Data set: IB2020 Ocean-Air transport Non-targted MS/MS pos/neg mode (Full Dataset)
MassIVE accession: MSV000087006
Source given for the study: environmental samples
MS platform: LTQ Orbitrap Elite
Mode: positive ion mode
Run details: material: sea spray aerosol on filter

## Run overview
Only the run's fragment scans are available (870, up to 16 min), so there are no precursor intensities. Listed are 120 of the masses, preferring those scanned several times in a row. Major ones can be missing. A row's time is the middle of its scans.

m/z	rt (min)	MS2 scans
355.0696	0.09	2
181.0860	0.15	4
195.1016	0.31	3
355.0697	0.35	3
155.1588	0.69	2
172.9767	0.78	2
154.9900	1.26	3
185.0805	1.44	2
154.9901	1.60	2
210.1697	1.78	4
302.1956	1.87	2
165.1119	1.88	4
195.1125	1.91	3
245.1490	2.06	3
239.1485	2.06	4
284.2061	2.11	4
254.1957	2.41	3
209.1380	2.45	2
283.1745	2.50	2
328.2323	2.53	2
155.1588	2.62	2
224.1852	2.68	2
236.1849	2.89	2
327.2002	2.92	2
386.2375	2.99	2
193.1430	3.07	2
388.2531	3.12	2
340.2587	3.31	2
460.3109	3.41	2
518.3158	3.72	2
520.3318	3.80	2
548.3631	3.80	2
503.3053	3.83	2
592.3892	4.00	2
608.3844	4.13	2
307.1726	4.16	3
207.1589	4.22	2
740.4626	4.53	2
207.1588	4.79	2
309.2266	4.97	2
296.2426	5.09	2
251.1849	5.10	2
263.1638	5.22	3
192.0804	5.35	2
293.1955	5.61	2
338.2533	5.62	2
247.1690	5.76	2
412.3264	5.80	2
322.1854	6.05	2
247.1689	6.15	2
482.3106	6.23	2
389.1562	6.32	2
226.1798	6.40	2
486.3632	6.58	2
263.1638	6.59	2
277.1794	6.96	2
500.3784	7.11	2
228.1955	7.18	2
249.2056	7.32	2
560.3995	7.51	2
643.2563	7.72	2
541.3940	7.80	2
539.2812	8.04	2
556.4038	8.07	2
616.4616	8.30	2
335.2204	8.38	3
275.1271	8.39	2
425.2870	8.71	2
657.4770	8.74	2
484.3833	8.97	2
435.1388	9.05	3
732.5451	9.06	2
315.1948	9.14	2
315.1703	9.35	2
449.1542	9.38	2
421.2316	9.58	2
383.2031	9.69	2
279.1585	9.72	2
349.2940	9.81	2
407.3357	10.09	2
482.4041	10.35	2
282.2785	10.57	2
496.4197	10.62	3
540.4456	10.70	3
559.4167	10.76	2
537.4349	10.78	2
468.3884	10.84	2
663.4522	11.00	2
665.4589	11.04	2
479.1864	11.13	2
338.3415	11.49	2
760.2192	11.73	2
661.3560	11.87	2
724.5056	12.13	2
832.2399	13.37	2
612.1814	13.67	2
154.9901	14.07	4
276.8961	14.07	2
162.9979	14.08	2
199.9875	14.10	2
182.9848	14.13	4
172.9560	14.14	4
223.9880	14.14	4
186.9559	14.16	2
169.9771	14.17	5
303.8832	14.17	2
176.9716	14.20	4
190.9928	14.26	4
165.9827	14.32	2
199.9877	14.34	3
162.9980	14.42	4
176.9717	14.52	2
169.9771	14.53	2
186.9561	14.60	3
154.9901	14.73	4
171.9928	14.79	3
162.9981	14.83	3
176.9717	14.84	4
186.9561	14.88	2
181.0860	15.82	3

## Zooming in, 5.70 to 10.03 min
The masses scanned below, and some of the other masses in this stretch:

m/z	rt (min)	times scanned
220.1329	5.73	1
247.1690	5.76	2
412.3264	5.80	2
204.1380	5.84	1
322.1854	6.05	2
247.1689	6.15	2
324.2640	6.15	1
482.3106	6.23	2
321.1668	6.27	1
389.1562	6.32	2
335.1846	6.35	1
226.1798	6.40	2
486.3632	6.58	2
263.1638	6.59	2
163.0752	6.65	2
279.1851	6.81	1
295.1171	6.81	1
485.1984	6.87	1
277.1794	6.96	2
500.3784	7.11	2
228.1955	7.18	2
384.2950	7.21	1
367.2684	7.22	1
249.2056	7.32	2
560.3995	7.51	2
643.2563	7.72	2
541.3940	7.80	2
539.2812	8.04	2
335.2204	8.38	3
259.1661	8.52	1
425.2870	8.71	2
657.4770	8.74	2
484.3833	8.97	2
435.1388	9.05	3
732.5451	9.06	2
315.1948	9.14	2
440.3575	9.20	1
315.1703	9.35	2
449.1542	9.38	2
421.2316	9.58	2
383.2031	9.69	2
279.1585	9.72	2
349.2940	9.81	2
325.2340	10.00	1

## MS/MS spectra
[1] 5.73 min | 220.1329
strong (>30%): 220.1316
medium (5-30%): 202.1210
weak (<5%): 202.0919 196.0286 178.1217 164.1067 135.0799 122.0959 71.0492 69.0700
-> Ion formula C13H18NO2+; adduct and structure open. Confidence 0.94.
Peaks: 220.1316 C13H18NO2+ precursor; 202.1210 C13H16NO+ loss of H2O; 178.1217 C11H16NO+ loss of C2H2O; 164.1067 C10H14NO+ loss of C3H4O; 135.0799 C9H11O+ loss of C4H7NO; 122.0959 C8H12N+ loss of C5H6O2; 71.0492 C4H7O+; 69.0700 C5H9+

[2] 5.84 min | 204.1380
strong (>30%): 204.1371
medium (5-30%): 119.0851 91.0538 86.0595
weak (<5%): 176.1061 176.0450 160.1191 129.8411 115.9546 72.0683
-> Ion formula C13H18NO+; adduct and structure open. Confidence 1.00.
Structure candidates for C13H19NO2 [M+H-H2O]+, most likely first: 0.11 4-(1-phenylpropan-2-ylamino)butanoic acid, CC(Cc1ccccc1)NCCCC(=O)O (in silico); 0.89 not listed
Peaks: 204.1371 C13H18NO+ precursor; 176.1061 C11H14NO+ loss of C2H4; 119.0851 C9H11+ loss of C4H7NO; 91.0538 C7H7+; 86.0595 C4H8NO+

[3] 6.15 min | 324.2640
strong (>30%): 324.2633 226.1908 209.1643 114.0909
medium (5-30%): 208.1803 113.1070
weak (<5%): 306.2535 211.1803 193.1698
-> Ion C18H34N3O2+, likely [M+H]+ of C18H33N3O2; structure open. Confidence 0.76.
Structure candidates for C18H33N3O2 [M+H]+, most likely first: 0.10 CCCCCC(=O)NCCCCCC(=O)NCCCCCC#N (in silico); 0.90 not listed
Peaks: 324.2633 C18H34N3O2+ precursor; 226.1908 C12H24N3O+ loss of C6H10O; 209.1643 C12H21N2O+; 208.1803 C12H22N3+; 114.0909 C6H12NO+; 113.1070 C6H13N2+

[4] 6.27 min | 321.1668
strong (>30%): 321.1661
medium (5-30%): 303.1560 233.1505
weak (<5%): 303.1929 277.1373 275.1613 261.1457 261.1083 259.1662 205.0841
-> Ion C16H26NaO5+, likely [M+Na]+ of C16H26O5; structure open. Confidence 0.97.
Structure candidates for C16H26O5 [M+Na]+, most likely first: 0.20 CC1CCC2(C)C(C)C(O)OC3OC4(C)CCC1C32OO4; 0.05 CC1CCC2C(C)C(O)OC3OC4(C)CCC1C32COO4; 0.05 CC1CCC2C(C)C(O)OC3OC4(C)CCCC1C32OO4; 0.70 not listed
Peaks: 321.1661 C16H26NaO5+ precursor; 303.1560 C16H24NaO4+ loss of H2O; 275.1613 C15H24NaO3+ loss of CH2O2; 261.1457 C14H22NaO3+ loss of C2H4O2; 261.1083 C13H18NaO4+ loss of C3H8O; 259.1662 C15H24NaO2+ loss of CH2O3; 233.1505 C13H22NaO2+ loss of C3H4O3

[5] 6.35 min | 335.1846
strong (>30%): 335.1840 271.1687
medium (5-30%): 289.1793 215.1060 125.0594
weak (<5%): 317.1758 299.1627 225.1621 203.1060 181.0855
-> Ion formula probably C19H27O5+. Confidence 0.74.
Peaks: 335.1840 C19H27O5+ precursor; 289.1793 C18H25O3+ loss of CH2O2; 271.1687 C18H23O2+ loss of CH2O2 + H2O; 215.1060 C14H15O2+; 125.0594 C7H9O2+

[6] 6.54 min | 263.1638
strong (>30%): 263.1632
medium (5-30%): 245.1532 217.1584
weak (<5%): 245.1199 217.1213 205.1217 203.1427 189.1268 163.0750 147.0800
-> Level 3: related to the [M+H-H2O]+ ion of delta-CEHC, Cc1cc(O)cc2c1OC(C)(CCC(=O)O)CC2, with +C2H6 (+30.0470 Da). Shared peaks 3, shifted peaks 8. Ion formula C16H23O3+. The formula is firmer than the structure.
Peaks: 263.1632 C16H23O3+ precursor; 245.1532 C16H21O2+ loss of H2O; 217.1584 C15H21O+ loss of CH2O2; 205.1217 C13H17O2+ loss of C3H6O; 203.1427 C14H19O+ loss of C2H4O2; 163.0750 C10H11O2+

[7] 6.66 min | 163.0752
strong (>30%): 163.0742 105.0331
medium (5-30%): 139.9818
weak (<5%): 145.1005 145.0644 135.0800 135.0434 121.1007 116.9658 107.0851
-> Ion formula C10H11O2+; adduct and structure open. Confidence 1.00.
Structure candidates for C10H10O2 [M+H]+, most likely first: 0.48 Allyl benzoate, C=CCOC(=O)c1ccccc1; 0.17 Benzoylacetone, CC(=O)CC(=O)c1ccccc1; 0.35 not listed
Peaks: 163.0742 C10H11O2+ precursor; 135.0800 C9H11O+ loss of CO; 107.0851 C8H11+ loss of C2O2; 105.0331 C7H5O+ loss of C3H6O

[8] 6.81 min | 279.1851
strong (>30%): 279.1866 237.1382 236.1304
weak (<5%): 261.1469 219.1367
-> Ion C19H23N2+, likely [M+H]+ of C19H22N2; structure open. Confidence 0.89.
Structure candidates for C19H22N2 [M+H]+, most likely first: 0.10 CCN(c1ccc(-c2cc3ccccc3[nH]2)cc1)C(C)C (in silico); 0.90 not listed
Peaks: 279.1866 C19H23N2+ precursor; 237.1382 C16H17N2+ loss of C3H6; 236.1304 C16H16N2+•

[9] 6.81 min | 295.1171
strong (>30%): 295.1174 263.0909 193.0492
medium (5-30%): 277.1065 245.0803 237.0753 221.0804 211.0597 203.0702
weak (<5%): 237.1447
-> Ion formula C15H19O6+; adduct and structure open. Confidence 1.00.
Peaks: 295.1174 C15H19O6+ precursor; 277.1065 C15H17O5+ loss of H2O; 263.0909 C14H15O5+ loss of CH4O; 245.0803 C14H13O4+; 237.0753 C12H13O5+ loss of C3H6O; 221.0804 C12H13O4+ loss of C3H6O2; 211.0597 C10H11O5+ loss of C5H8O; 203.0702 C12H11O3+ loss of C3H8O3; 193.0492 C10H9O4+

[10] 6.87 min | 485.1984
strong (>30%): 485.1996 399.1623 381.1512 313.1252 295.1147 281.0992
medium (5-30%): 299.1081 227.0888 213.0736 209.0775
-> Ion C21H34NaO11+, likely [M+Na]+ of C21H34O11; structure open. Confidence 0.97.
Structure candidates for C21H34O11 [M+Na]+, most likely first: 0.20 COC(=O)CC(C)OC(=O)CC(C)OC(=O)CC(C)OC(=O)CC(C)OC(=O)CC(C)O (in silico); 0.80 not listed
Peaks: 485.1996 C21H34NaO11+ precursor; 399.1623 C17H28NaO9+ loss of C4H6O2; 381.1512 C17H26NaO8+; 313.1252 C13H22NaO7+; 295.1147 C13H20NaO6+; 281.0992 C12H18NaO6+; 227.0888 C9H16NaO5+; 213.0736 C8H14NaO5+; 209.0775 C9H14NaO4+

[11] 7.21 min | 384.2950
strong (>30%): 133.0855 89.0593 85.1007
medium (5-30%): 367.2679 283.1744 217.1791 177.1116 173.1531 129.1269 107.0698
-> Ion C18H42NO7+, likely [M+NH4]+ of C18H38O7; structure open. Confidence 0.97. Likely class: Organooxygen compounds.
Structure candidates for C18H38O7 [M+NH4]+, most likely first: 0.16 CCCCCCOCCOCCOCCOCCOCCOCCO; 0.10 CCC(C)CCOCCOCCOCCOCCOCCOCCO; 0.04 CC(C)CCCOCCOCCOCCOCCOCCOCCO (in silico); 0.70 not listed
Peaks: 367.2679 C18H39O7+ loss of NH3; 283.1744 C12H27O7+; 177.1116 C8H17O4+; 173.1531 C10H21O2+; 133.0855 C6H13O3+; 129.1269 C8H17O+; 107.0698 C4H11O3+; 89.0593 C4H9O2+; 85.1007 C6H13+

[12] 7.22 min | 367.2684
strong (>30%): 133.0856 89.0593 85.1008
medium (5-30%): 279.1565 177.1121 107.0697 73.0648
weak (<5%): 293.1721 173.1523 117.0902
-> Comes out with scan 11, and the two masses fit one molecule, C18H38O7, as [M+NH4]+ there and [M+H]+ here. That would make the ion C18H39O7+.
Structure candidates for C18H38O7 [M+H]+, most likely first: 0.09 CCC(C)CCOCCOCCOCCOCCOCCOCCO; 0.08 CCCCCCOCCOCCOCCOCCOCCOCCO; 0.83 not listed
Peaks: 177.1121 C8H17O4+; 173.1523 C10H21O2+; 133.0856 C6H13O3+; 117.0902 C6H13O2+; 107.0697 C4H11O3+; 89.0593 C4H9O2+; 85.1008 C6H13+; 73.0648 C4H9O+

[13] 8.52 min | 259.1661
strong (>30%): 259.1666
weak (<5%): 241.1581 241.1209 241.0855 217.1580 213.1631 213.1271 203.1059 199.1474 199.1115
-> Ion formula C15H24NaO2+; adduct and structure open. Another ion of the same compound would help confirm this.

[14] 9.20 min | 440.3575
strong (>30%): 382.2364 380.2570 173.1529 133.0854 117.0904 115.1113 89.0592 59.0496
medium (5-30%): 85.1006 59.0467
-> [M+NH4]+ of C22H46O7; a weak lead is CCCCCCCCCCOCCOCCOCCOCCOCCOCCO or something close to it. This scan alone may not settle the call. Confidence 0.53.
Peaks: 173.1529 C10H21O2+; 133.0854 C6H13O3+; 117.0904 C6H13O2+; 115.1113 C7H15O+; 89.0592 C4H9O2+; 85.1006 C6H13+; 59.0496 C3H7O+

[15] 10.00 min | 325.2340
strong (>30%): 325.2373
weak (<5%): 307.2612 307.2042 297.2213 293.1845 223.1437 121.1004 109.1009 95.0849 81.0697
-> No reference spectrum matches. No confident formula. Low-mass fragments fit 121.1004 C9H13+, 109.1009 C8H13+, 95.0849 C7H11+, 81.0697 C6H9+.

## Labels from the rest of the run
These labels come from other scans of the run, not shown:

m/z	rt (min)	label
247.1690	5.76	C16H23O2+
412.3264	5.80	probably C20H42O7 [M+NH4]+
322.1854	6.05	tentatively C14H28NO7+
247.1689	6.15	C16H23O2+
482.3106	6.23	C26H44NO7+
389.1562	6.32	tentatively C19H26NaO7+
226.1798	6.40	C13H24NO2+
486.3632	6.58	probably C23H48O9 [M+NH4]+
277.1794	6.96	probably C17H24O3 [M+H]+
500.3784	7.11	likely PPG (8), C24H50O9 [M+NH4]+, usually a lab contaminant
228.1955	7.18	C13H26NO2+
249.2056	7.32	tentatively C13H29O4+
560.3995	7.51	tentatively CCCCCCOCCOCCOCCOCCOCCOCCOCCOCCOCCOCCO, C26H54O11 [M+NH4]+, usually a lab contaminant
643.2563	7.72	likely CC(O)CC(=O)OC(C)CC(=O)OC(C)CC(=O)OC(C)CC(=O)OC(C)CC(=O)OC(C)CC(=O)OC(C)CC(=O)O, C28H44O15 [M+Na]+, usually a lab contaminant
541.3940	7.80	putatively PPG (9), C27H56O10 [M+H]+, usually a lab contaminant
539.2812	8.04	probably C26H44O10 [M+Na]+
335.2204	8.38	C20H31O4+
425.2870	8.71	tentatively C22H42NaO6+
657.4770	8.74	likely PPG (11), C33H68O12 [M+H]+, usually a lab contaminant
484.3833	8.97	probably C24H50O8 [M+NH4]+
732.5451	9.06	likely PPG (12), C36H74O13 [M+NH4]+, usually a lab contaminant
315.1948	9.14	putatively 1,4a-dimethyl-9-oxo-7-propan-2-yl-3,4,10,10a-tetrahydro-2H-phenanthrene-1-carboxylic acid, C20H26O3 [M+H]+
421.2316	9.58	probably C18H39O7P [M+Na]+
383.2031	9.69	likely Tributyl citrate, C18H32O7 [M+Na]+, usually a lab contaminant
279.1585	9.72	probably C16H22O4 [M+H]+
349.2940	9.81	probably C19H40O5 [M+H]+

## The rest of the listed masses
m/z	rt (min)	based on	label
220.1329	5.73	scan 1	C13H18NO2+
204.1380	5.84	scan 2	C13H18NO+
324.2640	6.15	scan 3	probably C18H33N3O2 [M+H]+
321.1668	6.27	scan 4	probably C16H26O5 [M+Na]+
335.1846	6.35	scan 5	tentatively C19H27O5+
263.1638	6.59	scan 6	C16H23O3+
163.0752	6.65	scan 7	C10H11O2+
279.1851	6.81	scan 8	probably C19H22N2 [M+H]+
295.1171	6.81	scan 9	C15H19O6+
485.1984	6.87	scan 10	probably C21H34O11 [M+Na]+
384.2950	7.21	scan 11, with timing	probably [M+NH4]+ of the molecule that gives 367.2684 (C18H38O7)
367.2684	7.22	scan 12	probably C18H38O7 [M+H]+
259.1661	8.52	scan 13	probably C15H24NaO2+
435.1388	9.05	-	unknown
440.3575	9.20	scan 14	tentatively CCCCCCCCCCOCCOCCOCCOCCOCCOCCO or an isomer, C22H46O7 [M+NH4]+, usually a lab contaminant
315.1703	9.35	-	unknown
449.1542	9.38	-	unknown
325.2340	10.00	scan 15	unknown

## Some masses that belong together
- At 7.22 min, 2 masses probably come from one molecule, C18H38O7: 367.2684 [M+H]+ and 384.2950 [M+NH4]+.